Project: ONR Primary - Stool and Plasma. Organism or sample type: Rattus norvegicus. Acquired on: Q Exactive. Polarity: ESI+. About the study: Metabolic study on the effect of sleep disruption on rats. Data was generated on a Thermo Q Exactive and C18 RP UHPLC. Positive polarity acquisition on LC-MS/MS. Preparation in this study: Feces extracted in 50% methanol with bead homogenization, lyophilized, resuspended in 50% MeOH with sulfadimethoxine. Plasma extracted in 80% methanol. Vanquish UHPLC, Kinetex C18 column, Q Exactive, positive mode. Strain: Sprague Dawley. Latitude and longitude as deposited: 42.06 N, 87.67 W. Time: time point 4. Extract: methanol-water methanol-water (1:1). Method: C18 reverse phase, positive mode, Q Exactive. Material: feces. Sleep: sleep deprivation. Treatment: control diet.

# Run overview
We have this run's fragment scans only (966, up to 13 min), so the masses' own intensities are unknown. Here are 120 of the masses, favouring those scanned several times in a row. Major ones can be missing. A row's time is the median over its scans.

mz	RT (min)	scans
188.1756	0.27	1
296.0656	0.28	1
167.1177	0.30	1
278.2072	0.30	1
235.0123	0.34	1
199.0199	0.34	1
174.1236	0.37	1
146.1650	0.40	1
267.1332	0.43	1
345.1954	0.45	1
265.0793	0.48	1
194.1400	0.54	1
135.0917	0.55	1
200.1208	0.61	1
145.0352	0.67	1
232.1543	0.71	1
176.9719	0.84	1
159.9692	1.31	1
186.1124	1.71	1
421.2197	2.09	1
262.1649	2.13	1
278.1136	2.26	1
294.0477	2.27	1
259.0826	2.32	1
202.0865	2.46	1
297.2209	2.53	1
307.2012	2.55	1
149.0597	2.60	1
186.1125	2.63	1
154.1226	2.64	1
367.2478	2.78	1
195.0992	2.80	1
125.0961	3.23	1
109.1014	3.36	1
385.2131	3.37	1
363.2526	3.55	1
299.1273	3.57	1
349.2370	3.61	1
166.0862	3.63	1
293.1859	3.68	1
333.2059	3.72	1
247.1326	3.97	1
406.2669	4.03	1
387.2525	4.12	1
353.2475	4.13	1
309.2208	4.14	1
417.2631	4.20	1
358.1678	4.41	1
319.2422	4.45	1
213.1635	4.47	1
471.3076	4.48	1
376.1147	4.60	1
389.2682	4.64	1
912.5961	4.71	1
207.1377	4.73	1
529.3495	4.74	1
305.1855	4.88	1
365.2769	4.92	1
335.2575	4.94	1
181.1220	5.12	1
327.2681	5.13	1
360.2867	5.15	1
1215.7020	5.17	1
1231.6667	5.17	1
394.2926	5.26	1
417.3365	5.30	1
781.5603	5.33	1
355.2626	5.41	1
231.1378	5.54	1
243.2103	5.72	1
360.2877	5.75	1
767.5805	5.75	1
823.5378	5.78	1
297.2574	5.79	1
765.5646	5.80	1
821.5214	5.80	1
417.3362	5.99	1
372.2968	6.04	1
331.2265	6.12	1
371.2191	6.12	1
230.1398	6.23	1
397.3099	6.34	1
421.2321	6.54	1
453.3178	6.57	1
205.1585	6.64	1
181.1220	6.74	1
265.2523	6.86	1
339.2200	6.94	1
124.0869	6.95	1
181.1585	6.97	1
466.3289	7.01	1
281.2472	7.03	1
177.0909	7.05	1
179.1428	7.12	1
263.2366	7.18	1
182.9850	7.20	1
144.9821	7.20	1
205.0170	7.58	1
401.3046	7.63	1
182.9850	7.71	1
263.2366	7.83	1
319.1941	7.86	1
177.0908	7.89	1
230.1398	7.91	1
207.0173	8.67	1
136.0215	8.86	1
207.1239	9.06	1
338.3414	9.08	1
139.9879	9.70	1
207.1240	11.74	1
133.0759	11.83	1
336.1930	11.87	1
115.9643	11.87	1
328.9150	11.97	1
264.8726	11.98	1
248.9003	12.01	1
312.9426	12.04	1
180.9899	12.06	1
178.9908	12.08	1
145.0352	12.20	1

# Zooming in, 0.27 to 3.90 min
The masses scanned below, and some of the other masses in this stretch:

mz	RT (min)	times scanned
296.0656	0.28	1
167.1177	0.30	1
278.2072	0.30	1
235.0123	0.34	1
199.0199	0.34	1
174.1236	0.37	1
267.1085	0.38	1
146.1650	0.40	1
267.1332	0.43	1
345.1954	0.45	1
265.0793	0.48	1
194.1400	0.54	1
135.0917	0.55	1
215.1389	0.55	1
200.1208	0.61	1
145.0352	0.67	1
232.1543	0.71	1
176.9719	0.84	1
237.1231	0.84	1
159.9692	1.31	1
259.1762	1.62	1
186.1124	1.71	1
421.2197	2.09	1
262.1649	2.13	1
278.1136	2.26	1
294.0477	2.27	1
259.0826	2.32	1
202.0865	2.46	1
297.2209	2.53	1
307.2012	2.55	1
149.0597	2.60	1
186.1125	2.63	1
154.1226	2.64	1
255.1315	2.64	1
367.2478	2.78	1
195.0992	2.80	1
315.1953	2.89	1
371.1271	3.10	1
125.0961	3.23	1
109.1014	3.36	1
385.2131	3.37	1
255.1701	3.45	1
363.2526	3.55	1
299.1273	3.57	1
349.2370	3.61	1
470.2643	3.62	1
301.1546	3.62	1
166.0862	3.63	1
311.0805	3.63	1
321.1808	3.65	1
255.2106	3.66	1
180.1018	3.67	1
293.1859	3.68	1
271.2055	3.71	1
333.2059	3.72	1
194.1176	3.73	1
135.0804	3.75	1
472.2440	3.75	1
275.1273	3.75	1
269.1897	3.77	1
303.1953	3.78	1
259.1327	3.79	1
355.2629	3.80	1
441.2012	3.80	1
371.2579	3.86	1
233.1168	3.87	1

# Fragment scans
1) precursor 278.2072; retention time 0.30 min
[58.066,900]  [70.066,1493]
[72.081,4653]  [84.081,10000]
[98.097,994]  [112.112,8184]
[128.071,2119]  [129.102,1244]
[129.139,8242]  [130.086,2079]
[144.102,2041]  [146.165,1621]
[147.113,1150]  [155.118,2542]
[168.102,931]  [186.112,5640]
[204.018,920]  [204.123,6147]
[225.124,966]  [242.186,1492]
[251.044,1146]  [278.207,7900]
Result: C12H28N3O4+; most likely C12H27N3O4 as [M+H]+. No structure assigned.
Peak formulas, by exact mass:
- 278.207: precursor
- 204.123: C9H18NO4+ (loss of C3H10N2)
- 186.112: C9H16NO3+
- 168.102: C9H14NO2+
- 147.113: C6H15N2O2+
- 146.165: C7H20N3+
- 144.102: C7H14NO2+
- 130.086: C6H12NO2+
- 129.139: C7H17N2+
- 129.102: C6H13N2O+
- 128.071: C6H10NO2+
- 112.112: C7H14N+
- 98.097: C6H12N+
- 84.081: C5H10N+
- 72.081: C4H10N+
- 70.066: C4H8N+
- 58.066: C3H8N+

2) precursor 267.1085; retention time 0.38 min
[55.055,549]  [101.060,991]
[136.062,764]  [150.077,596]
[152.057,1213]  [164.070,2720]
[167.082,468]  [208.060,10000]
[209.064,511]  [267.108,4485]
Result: C11H15N4O4+ fits the precursor's mass; [M+H]+ of C11H14N4O4. Structure not assigned.
Peak formulas, by exact mass:
- 267.108: precursor
- 208.060: C10H10NO4+ (loss of CH5N3)
- 167.082: C8H11N2O2+
- 164.070: C9H10NO2+
- 150.077: C5H12NO4+
- 101.060: C5H9O2+
- 55.055: C4H7+

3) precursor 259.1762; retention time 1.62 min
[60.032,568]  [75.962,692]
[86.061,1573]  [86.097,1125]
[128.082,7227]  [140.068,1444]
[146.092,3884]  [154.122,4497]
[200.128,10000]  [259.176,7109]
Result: C11H23N4O3+; most likely C11H22N4O3 as [M+H]+. No structure assigned. Class: Carboxylic acids and derivatives.
Peak formulas, by exact mass:
- 259.176: precursor
- 200.128: C10H18NO3+ (loss of CH5N3)
- 154.122: C9H16NO+
- 146.092: C5H12N3O2+
- 128.082: C5H10N3O+
- 86.097: C5H12N+
- 86.061: C4H8NO+

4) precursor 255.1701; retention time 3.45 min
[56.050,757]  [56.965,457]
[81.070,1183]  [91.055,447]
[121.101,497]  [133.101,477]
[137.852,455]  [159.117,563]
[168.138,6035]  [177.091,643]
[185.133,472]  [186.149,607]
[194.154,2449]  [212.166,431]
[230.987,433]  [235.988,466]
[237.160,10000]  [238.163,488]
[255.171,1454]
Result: The ion is C13H23N2O3+.
Peak formulas, by exact mass:
- 255.171: precursor
- 237.160: C13H21N2O2+ (loss of H2O)
- 194.154: C12H20NO+ (loss of CH3NO2)
- 186.149: C10H20NO2+ (loss of C3H3NO)
- 177.091: C11H13O2+
- 168.138: C10H18NO+ (loss of C3H5NO2)
- 159.117: C12H15+
- 133.101: C10H13+
- 121.101: C9H13+
- 91.055: C7H7+
- 81.070: C6H9+
- 56.050: C3H6N+

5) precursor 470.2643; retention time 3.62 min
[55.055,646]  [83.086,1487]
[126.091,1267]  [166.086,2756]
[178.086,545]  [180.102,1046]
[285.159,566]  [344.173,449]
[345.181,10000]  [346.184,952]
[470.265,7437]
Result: The ion is C26H36N3O5+. Possibly formed in the source.
Peak formulas, by exact mass:
- 470.265: precursor
- 345.181: C19H25N2O4+
- 180.102: C10H14NO2+
- 178.086: C10H12NO2+
- 166.086: C9H12NO2+
- 126.091: C7H12NO+
- 83.086: C6H11+
- 55.055: C4H7+

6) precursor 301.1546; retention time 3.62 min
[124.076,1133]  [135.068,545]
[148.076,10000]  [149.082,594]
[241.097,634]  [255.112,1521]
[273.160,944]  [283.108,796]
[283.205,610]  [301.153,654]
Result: The ion is C17H21N2O3+.
Peak formulas, by exact mass:
- 301.153: precursor
- 273.160: C16H21N2O2+ (loss of CO)
- 255.112: C15H15N2O2+ (loss of C2H6O)
- 241.097: C14H13N2O2+ (loss of C3H8O)
- 148.076: C9H10NO+
- 124.076: C7H10NO+

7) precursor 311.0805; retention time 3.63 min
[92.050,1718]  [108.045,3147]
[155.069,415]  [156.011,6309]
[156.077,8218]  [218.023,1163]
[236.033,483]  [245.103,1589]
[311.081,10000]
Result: [M+H]+, C12H14N4O4S, COc1cc(NS(=O)(=O)c2ccc(N)cc2)nc(OC)n1, Sulfadimethoxine [level 2] Ambiguous: Sulfadoxine (COc1ncnc(NS(=O)(=O)c2ccc(N)cc2)c1OC) fits too. (Benzene and substituted derivatives).
Peak formulas, by exact mass:
- 311.081: precursor
- 245.103: C12H13N4O2+ (loss of H2O2S)
- 218.023: C6H8N3O4S+ (loss of C6H7N)
- 156.077: C6H10N3O2+
- 156.011: C6H6NO2S+
- 108.045: C6H6NO+
- 92.050: C6H6N+

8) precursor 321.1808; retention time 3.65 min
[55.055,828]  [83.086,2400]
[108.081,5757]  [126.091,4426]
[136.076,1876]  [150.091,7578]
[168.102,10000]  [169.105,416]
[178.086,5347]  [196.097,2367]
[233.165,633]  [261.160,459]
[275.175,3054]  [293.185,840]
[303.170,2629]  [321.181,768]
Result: C17H25N2O4+; most likely C17H24N2O4 as [M+H]+. No structure assigned.
Peak formulas, by exact mass:
- 321.181: precursor
- 303.170: C17H23N2O3+ (loss of H2O)
- 293.185: C16H25N2O3+ (loss of CO)
- 275.175: C16H23N2O2+ (loss of CH2O2)
- 261.160: C15H21N2O2+ (loss of C2H4O2)
- 233.165: C14H21N2O+ (loss of C3H4O3)
- 196.097: C10H14NO3+
- 178.086: C10H12NO2+
- 168.102: C9H14NO2+
- 150.091: C9H12NO+
- 136.076: C8H10NO+
- 126.091: C7H12NO+
- 108.081: C7H10N+
- 83.086: C6H11+
- 55.055: C4H7+

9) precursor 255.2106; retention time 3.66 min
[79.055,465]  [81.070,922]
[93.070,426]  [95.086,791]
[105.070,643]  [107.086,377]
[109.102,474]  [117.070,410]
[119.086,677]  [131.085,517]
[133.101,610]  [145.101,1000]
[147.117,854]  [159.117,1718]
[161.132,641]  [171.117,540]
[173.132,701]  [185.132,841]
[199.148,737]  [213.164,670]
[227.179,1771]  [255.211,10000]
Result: The ion is C19H27+. Class: Steroids and steroid derivatives.
Peak formulas, by exact mass:
- 255.211: precursor
- 227.179: C17H23+ (loss of C2H4)
- 213.164: C16H21+ (loss of C3H6)
- 199.148: C15H19+ (loss of C4H8)
- 185.132: C14H17+ (loss of C5H10)
- 173.132: C13H17+ (loss of C6H10)
- 171.117: C13H15+ (loss of C6H12)
- 161.132: C12H17+ (loss of C7H10)
- 159.117: C12H15+ (loss of C7H12)
- 147.117: C11H15+
- 145.101: C11H13+
- 133.101: C10H13+
- 131.085: C10H11+
- 119.086: C9H11+
- 117.070: C9H9+
- 109.102: C8H13+
- 107.086: C8H11+
- 105.070: C8H9+
- 95.086: C7H11+
- 93.070: C7H9+
- 81.070: C6H9+
- 79.055: C6H7+

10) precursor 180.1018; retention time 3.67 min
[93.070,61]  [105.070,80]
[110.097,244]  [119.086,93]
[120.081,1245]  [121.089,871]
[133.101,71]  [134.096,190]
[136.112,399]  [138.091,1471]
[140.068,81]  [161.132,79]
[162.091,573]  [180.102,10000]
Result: The ion is C10H14NO2+.
Peak formulas, by exact mass:
- 180.102: precursor
- 162.091: C10H12NO+ (loss of H2O)
- 138.091: C8H12NO+ (loss of C2H2O)
- 136.112: C9H14N+ (loss of CO2)
- 134.096: C9H12N+ (loss of CH2O2)
- 121.089: C8H11N+•
- 120.081: C8H10N+ (loss of C2H4O2)
- 119.086: C9H11+ (loss of CH3NO2)
- 110.097: C7H12N+ (loss of C3H2O2)
- 105.070: C8H9+ (loss of C2H5NO2)
- 93.070: C7H9+ (loss of C3H5NO2)

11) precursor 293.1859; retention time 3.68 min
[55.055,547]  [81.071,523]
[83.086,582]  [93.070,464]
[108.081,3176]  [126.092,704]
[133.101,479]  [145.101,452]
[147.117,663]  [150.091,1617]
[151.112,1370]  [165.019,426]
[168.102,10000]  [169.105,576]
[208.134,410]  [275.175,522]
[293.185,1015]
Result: The ion is C16H25N2O3+.
Peak formulas, by exact mass:
- 293.185: precursor
- 275.175: C16H23N2O2+ (loss of H2O)
- 208.134: C12H18NO2+ (loss of C4H7NO)
- 168.102: C9H14NO2+
- 151.112: C10H15O+
- 150.091: C9H12NO+
- 147.117: C11H15+
- 145.101: C11H13+
- 133.101: C10H13+
- 126.092: C7H12NO+
- 108.081: C7H10N+
- 93.070: C7H9+
- 83.086: C6H11+
- 81.071: C6H9+
- 55.055: C4H7+

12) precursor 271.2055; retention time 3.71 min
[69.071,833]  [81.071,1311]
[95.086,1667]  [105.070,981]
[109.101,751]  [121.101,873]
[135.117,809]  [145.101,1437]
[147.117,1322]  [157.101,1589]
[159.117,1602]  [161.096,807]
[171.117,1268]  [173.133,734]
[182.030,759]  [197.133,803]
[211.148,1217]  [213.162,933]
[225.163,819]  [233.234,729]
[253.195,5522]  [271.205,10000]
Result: The ion is C19H27O+. Class: Steroids and steroid derivatives.
Peak formulas, by exact mass:
- 271.205: precursor
- 253.195: C19H25+ (loss of H2O)
- 225.163: C17H21+ (loss of C2H6O)
- 211.148: C16H19+ (loss of C3H8O)
- 197.133: C15H17+ (loss of C4H10O)
- 173.133: C13H17+ (loss of C6H10O)
- 171.117: C13H15+
- 161.096: C11H13O+
- 159.117: C12H15+
- 157.101: C12H13+
- 147.117: C11H15+
- 145.101: C11H13+
- 135.117: C10H15+
- 121.101: C9H13+
- 109.101: C8H13+
- 105.070: C8H9+
- 95.086: C7H11+
- 81.071: C6H9+
- 69.071: C5H9+

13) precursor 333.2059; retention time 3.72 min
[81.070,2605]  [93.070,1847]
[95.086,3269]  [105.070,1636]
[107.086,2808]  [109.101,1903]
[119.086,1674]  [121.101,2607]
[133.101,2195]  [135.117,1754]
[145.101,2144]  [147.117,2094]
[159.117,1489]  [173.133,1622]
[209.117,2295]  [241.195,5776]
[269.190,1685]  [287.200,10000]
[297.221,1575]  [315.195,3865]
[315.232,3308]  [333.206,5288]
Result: C20H29O4+; most likely C20H28O4 as [M+H]+. No structure assigned.
Peak formulas, by exact mass:
- 333.206: precursor
- 315.195: C20H27O3+ (loss of H2O)
- 287.200: C19H27O2+ (loss of CH2O2)
- 269.190: C19H25O+ (loss of CH2O2 + H2O)
- 241.195: C18H25+ (loss of C2H4O4)
- 209.117: C12H17O3+
- 173.133: C13H17+
- 159.117: C12H15+
- 147.117: C11H15+
- 145.101: C11H13+
- 135.117: C10H15+
- 133.101: C10H13+
- 121.101: C9H13+
- 119.086: C9H11+
- 109.101: C8H13+
- 107.086: C8H11+
- 105.070: C8H9+
- 95.086: C7H11+
- 93.070: C7H9+
- 81.070: C6H9+
Ranked candidates for C20H28O4 [M+H]+:
- Gibberellin A12, C=C1CC23CC1CCC2C1(C)CCCC(C)(C(=O)O)C1C3C(=O)O: 0.09
- pinusolidic acid, C=C1CCC2C(C)(C(=O)O)CCCC2(C)C1CCC1=CCOC1=O: 0.04
- something else: 0.87

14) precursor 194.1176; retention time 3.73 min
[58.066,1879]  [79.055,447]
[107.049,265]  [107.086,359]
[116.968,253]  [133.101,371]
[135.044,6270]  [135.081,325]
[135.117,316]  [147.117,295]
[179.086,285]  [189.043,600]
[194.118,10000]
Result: The ion is C11H16NO2+.
Peak formulas, by exact mass:
- 194.118: precursor
- 135.117: C10H15+ (loss of CHNO2)
- 135.081: C9H11O+ (loss of C2H5NO)
- 135.044: C8H7O2+ (loss of C3H9N)
- 133.101: C10H13+ (loss of CH3NO2)
- 107.086: C8H11+ (loss of C3H5NO2)
- 107.049: C7H7O+ (loss of C4H9NO)
- 79.055: C6H7+
- 58.066: C3H8N+

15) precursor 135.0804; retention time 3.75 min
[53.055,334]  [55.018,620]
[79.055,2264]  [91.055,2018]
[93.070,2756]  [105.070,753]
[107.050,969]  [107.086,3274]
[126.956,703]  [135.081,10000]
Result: The ion is C9H11O+.
Peak formulas, by exact mass:
- 135.081: precursor
- 107.086: C8H11+ (loss of CO)
- 107.050: C7H7O+ (loss of C2H4)
- 105.070: C8H9+ (loss of CH2O)
- 93.070: C7H9+ (loss of C2H2O)
- 91.055: C7H7+ (loss of C2H4O)
- 79.055: C6H7+ (loss of C3H4O)
- 55.018: C3H3O+ (loss of C6H8)

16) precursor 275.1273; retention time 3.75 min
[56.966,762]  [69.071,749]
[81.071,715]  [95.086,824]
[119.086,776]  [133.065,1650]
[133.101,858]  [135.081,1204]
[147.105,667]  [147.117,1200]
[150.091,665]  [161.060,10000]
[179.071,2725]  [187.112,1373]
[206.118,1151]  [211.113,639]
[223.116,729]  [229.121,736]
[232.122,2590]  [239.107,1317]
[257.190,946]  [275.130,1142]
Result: The ion is C16H19O4+.
Peak formulas, by exact mass:
- 275.130: precursor
- 239.107: C16H15O2+ (loss of 2 H2O)
- 187.112: C13H15O+ (loss of C3H4O3)
- 179.071: C10H11O3+ (loss of C6H8O)
- 161.060: C10H9O2+
- 147.117: C11H15+
- 135.081: C9H11O+
- 133.101: C10H13+
- 133.065: C9H9O+
- 119.086: C9H11+
- 95.086: C7H11+
- 81.071: C6H9+
- 69.071: C5H9+

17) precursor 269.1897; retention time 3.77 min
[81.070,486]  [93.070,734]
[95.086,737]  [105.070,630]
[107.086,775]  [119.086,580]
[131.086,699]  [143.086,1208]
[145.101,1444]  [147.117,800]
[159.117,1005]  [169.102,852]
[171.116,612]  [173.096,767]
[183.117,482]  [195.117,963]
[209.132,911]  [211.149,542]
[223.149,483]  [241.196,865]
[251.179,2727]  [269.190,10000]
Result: The ion is C19H25O+. Class: Steroids and steroid derivatives.
Peak formulas, by exact mass:
- 269.190: precursor
- 251.179: C19H23+ (loss of H2O)
- 241.196: C18H25+ (loss of CO)
- 223.149: C17H19+ (loss of C2H6O)
- 211.149: C16H19+ (loss of C3H6O)
- 209.132: C16H17+ (loss of C3H8O)
- 195.117: C15H15+ (loss of C4H10O)
- 183.117: C14H15+ (loss of C5H10O)
- 173.096: C12H13O+ (loss of C7H12)
- 171.116: C13H15+ (loss of C6H10O)
- 169.102: C13H13+
- 159.117: C12H15+
- 147.117: C11H15+
- 145.101: C11H13+
- 143.086: C11H11+
- 131.086: C10H11+
- 119.086: C9H11+
- 107.086: C8H11+
- 105.070: C8H9+
- 95.086: C7H11+
- 93.070: C7H9+
- 81.070: C6H9+

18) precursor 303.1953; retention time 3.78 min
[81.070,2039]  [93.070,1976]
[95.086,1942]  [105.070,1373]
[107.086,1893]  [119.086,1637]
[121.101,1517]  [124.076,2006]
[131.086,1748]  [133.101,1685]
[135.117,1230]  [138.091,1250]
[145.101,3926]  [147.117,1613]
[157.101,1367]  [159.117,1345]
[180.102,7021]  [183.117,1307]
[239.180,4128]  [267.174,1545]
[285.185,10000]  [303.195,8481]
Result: The ion is C19H27O3+.
Peak formulas, by exact mass:
- 303.195: precursor
- 285.185: C19H25O2+ (loss of H2O)
- 267.174: C19H23O+ (loss of 2 H2O)
- 239.180: C18H23+ (loss of CH2O2 + H2O)
- 183.117: C14H15+
- 159.117: C12H15+
- 157.101: C12H13+
- 147.117: C11H15+
- 145.101: C11H13+
- 135.117: C10H15+
- 133.101: C10H13+
- 131.086: C10H11+
- 121.101: C9H13+
- 119.086: C9H11+
- 107.086: C8H11+
- 105.070: C8H9+
- 95.086: C7H11+
- 93.070: C7H9+
- 81.070: C6H9+

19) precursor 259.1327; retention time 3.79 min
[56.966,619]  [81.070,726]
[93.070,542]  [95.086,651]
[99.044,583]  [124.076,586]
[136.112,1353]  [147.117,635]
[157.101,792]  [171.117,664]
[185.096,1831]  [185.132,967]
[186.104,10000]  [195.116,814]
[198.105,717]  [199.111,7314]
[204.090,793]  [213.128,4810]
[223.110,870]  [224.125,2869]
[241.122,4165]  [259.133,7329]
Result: The ion is C16H19O3+.
Peak formulas, by exact mass:
- 259.133: precursor
- 241.122: C16H17O2+ (loss of H2O)
- 213.128: C15H17O+ (loss of CH2O2)
- 199.111: C14H15O+ (loss of C2H4O2)
- 186.104: C13H14O+•
- 185.132: C14H17+ (loss of C2H2O3)
- 185.096: C13H13O+ (loss of C3H6O2)
- 171.117: C13H15+ (loss of C3H4O3)
- 157.101: C12H13+
- 147.117: C11H15+
- 99.044: C5H7O2+
- 95.086: C7H11+
- 93.070: C7H9+
- 81.070: C6H9+

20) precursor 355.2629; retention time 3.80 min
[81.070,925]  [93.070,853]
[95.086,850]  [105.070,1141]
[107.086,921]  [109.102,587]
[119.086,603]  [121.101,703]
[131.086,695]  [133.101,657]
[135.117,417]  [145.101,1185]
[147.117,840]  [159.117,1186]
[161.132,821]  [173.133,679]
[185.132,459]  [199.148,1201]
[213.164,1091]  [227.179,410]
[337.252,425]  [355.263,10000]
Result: The ion is C24H35O2+. Class: Steroids and steroid derivatives.
Peak formulas, by exact mass:
- 355.263: precursor
- 337.252: C24H33O+ (loss of H2O)
- 227.179: C17H23+
- 213.164: C16H21+
- 199.148: C15H19+
- 185.132: C14H17+
- 173.133: C13H17+
- 161.132: C12H17+
- 159.117: C12H15+
- 147.117: C11H15+
- 145.101: C11H13+
- 135.117: C10H15+
- 133.101: C10H13+
- 131.086: C10H11+
- 121.101: C9H13+
- 119.086: C9H11+
- 109.102: C8H13+
- 107.086: C8H11+
- 105.070: C8H9+
- 95.086: C7H11+
- 93.070: C7H9+
- 81.070: C6H9+

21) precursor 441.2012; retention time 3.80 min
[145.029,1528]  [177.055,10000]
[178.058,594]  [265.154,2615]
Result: Level 3: C24H28N2O6 | [M+H]+ | Diferuloyl putrescine or isomer | COc1cc(C=CC(=O)NCCCCNC(=O)C=Cc2ccc(O)c(OC)c2)ccc1O. Belongs to Benzenoids > Phenols.
Peak formulas, by exact mass:
- 265.154: C14H21N2O3+
- 177.055: C10H9O3+
- 145.029: C9H5O2+

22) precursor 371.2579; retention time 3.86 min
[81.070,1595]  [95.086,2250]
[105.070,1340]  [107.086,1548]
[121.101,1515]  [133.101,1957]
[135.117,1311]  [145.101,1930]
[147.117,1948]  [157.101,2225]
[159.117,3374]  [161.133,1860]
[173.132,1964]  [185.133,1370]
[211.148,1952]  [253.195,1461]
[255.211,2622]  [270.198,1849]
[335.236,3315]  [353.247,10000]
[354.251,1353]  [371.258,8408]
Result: The ion is C24H35O3+. Class: Steroids and steroid derivatives.
Peak formulas, by exact mass:
- 371.258: precursor
- 353.247: C24H33O2+ (loss of H2O)
- 335.236: C24H31O+ (loss of 2 H2O)
- 270.198: C19H26O+•
- 255.211: C19H27+
- 253.195: C19H25+
- 211.148: C16H19+
- 185.133: C14H17+
- 173.132: C13H17+
- 161.133: C12H17+
- 159.117: C12H15+
- 157.101: C12H13+
- 147.117: C11H15+
- 145.101: C11H13+
- 135.117: C10H15+
- 133.101: C10H13+
- 121.101: C9H13+
- 107.086: C8H11+
- 105.070: C8H9+
- 95.086: C7H11+
- 81.070: C6H9+

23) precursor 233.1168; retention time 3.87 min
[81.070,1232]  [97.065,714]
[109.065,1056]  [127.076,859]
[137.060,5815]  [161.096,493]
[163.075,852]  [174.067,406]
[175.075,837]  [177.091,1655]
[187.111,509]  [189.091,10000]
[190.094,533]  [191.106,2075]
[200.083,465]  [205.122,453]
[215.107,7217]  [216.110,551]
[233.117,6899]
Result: The ion is C14H17O3+.
Peak formulas, by exact mass:
- 233.117: precursor
- 215.107: C14H15O2+ (loss of H2O)
- 205.122: C13H17O2+ (loss of CO)
- 191.106: C12H15O2+ (loss of C2H2O)
- 189.091: C12H13O2+ (loss of C2H4O)
- 177.091: C11H13O2+ (loss of C3H4O)
- 175.075: C11H11O2+ (loss of C3H6O)
- 163.075: C10H11O2+ (loss of C4H6O)
- 161.096: C11H13O+ (loss of C3H4O2)
- 137.060: C8H9O2+ (loss of C6H8O)
- 127.076: C7H11O2+
- 109.065: C7H9O+
- 97.065: C6H9O+
- 81.070: C6H9+

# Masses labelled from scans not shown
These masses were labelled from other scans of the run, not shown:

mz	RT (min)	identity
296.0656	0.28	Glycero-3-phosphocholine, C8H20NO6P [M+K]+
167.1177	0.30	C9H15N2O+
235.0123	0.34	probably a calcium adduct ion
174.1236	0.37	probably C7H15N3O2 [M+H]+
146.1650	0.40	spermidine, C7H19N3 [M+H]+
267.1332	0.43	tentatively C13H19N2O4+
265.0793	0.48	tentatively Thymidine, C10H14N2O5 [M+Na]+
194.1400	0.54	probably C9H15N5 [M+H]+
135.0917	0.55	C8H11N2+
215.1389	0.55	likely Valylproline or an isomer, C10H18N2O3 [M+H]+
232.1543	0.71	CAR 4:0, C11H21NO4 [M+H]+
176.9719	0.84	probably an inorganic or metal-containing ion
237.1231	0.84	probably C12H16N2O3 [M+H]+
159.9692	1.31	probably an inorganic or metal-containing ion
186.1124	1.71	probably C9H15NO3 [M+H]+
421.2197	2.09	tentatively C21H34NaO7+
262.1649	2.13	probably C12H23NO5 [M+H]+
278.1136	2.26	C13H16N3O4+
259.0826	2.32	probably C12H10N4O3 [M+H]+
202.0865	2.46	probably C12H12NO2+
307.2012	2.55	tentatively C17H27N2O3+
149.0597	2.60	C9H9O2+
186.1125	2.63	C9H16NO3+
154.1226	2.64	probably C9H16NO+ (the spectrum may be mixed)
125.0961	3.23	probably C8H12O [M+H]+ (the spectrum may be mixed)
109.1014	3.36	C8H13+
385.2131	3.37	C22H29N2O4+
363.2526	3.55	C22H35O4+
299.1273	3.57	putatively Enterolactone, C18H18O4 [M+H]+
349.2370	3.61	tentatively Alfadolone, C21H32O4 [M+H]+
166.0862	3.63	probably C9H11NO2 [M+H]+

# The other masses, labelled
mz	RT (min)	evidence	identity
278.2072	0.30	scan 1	probably C12H27N3O4 [M+H]+
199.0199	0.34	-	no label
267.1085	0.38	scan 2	probably C11H14N4O4 [M+H]+
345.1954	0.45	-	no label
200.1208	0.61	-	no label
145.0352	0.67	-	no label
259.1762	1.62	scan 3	probably C11H22N4O3 [M+H]+
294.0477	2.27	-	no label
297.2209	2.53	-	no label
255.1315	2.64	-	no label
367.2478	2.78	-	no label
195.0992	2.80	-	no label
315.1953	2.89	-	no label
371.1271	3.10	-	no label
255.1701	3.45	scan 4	C13H23N2O3+
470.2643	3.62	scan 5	probably C26H36N3O5+
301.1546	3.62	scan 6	C17H21N2O3+
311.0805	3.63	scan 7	putatively Sulfadimethoxine or an isomer, C12H14N4O4S [M+H]+, often an added standard
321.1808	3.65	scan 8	probably C17H24N2O4 [M+H]+
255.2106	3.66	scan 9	C19H27+
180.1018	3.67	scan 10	C10H14NO2+
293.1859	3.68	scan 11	C16H25N2O3+
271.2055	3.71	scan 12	C19H27O+
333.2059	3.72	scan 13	probably C20H28O4 [M+H]+
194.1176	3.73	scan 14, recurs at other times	C11H16NO2+ (perhaps background, or a peak's tail)
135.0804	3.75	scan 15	C9H11O+
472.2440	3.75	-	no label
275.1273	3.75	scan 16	C16H19O4+
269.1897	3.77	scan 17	C19H25O+
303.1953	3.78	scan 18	C19H27O3+
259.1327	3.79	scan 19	C16H19O3+
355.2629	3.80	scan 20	C24H35O2+
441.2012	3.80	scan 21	tentatively Diferuloyl putrescine or an isomer, C24H28N2O6 [M+H]+
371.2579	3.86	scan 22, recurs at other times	C24H35O3+ (perhaps background, or a peak's tail)
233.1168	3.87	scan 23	C14H17O3+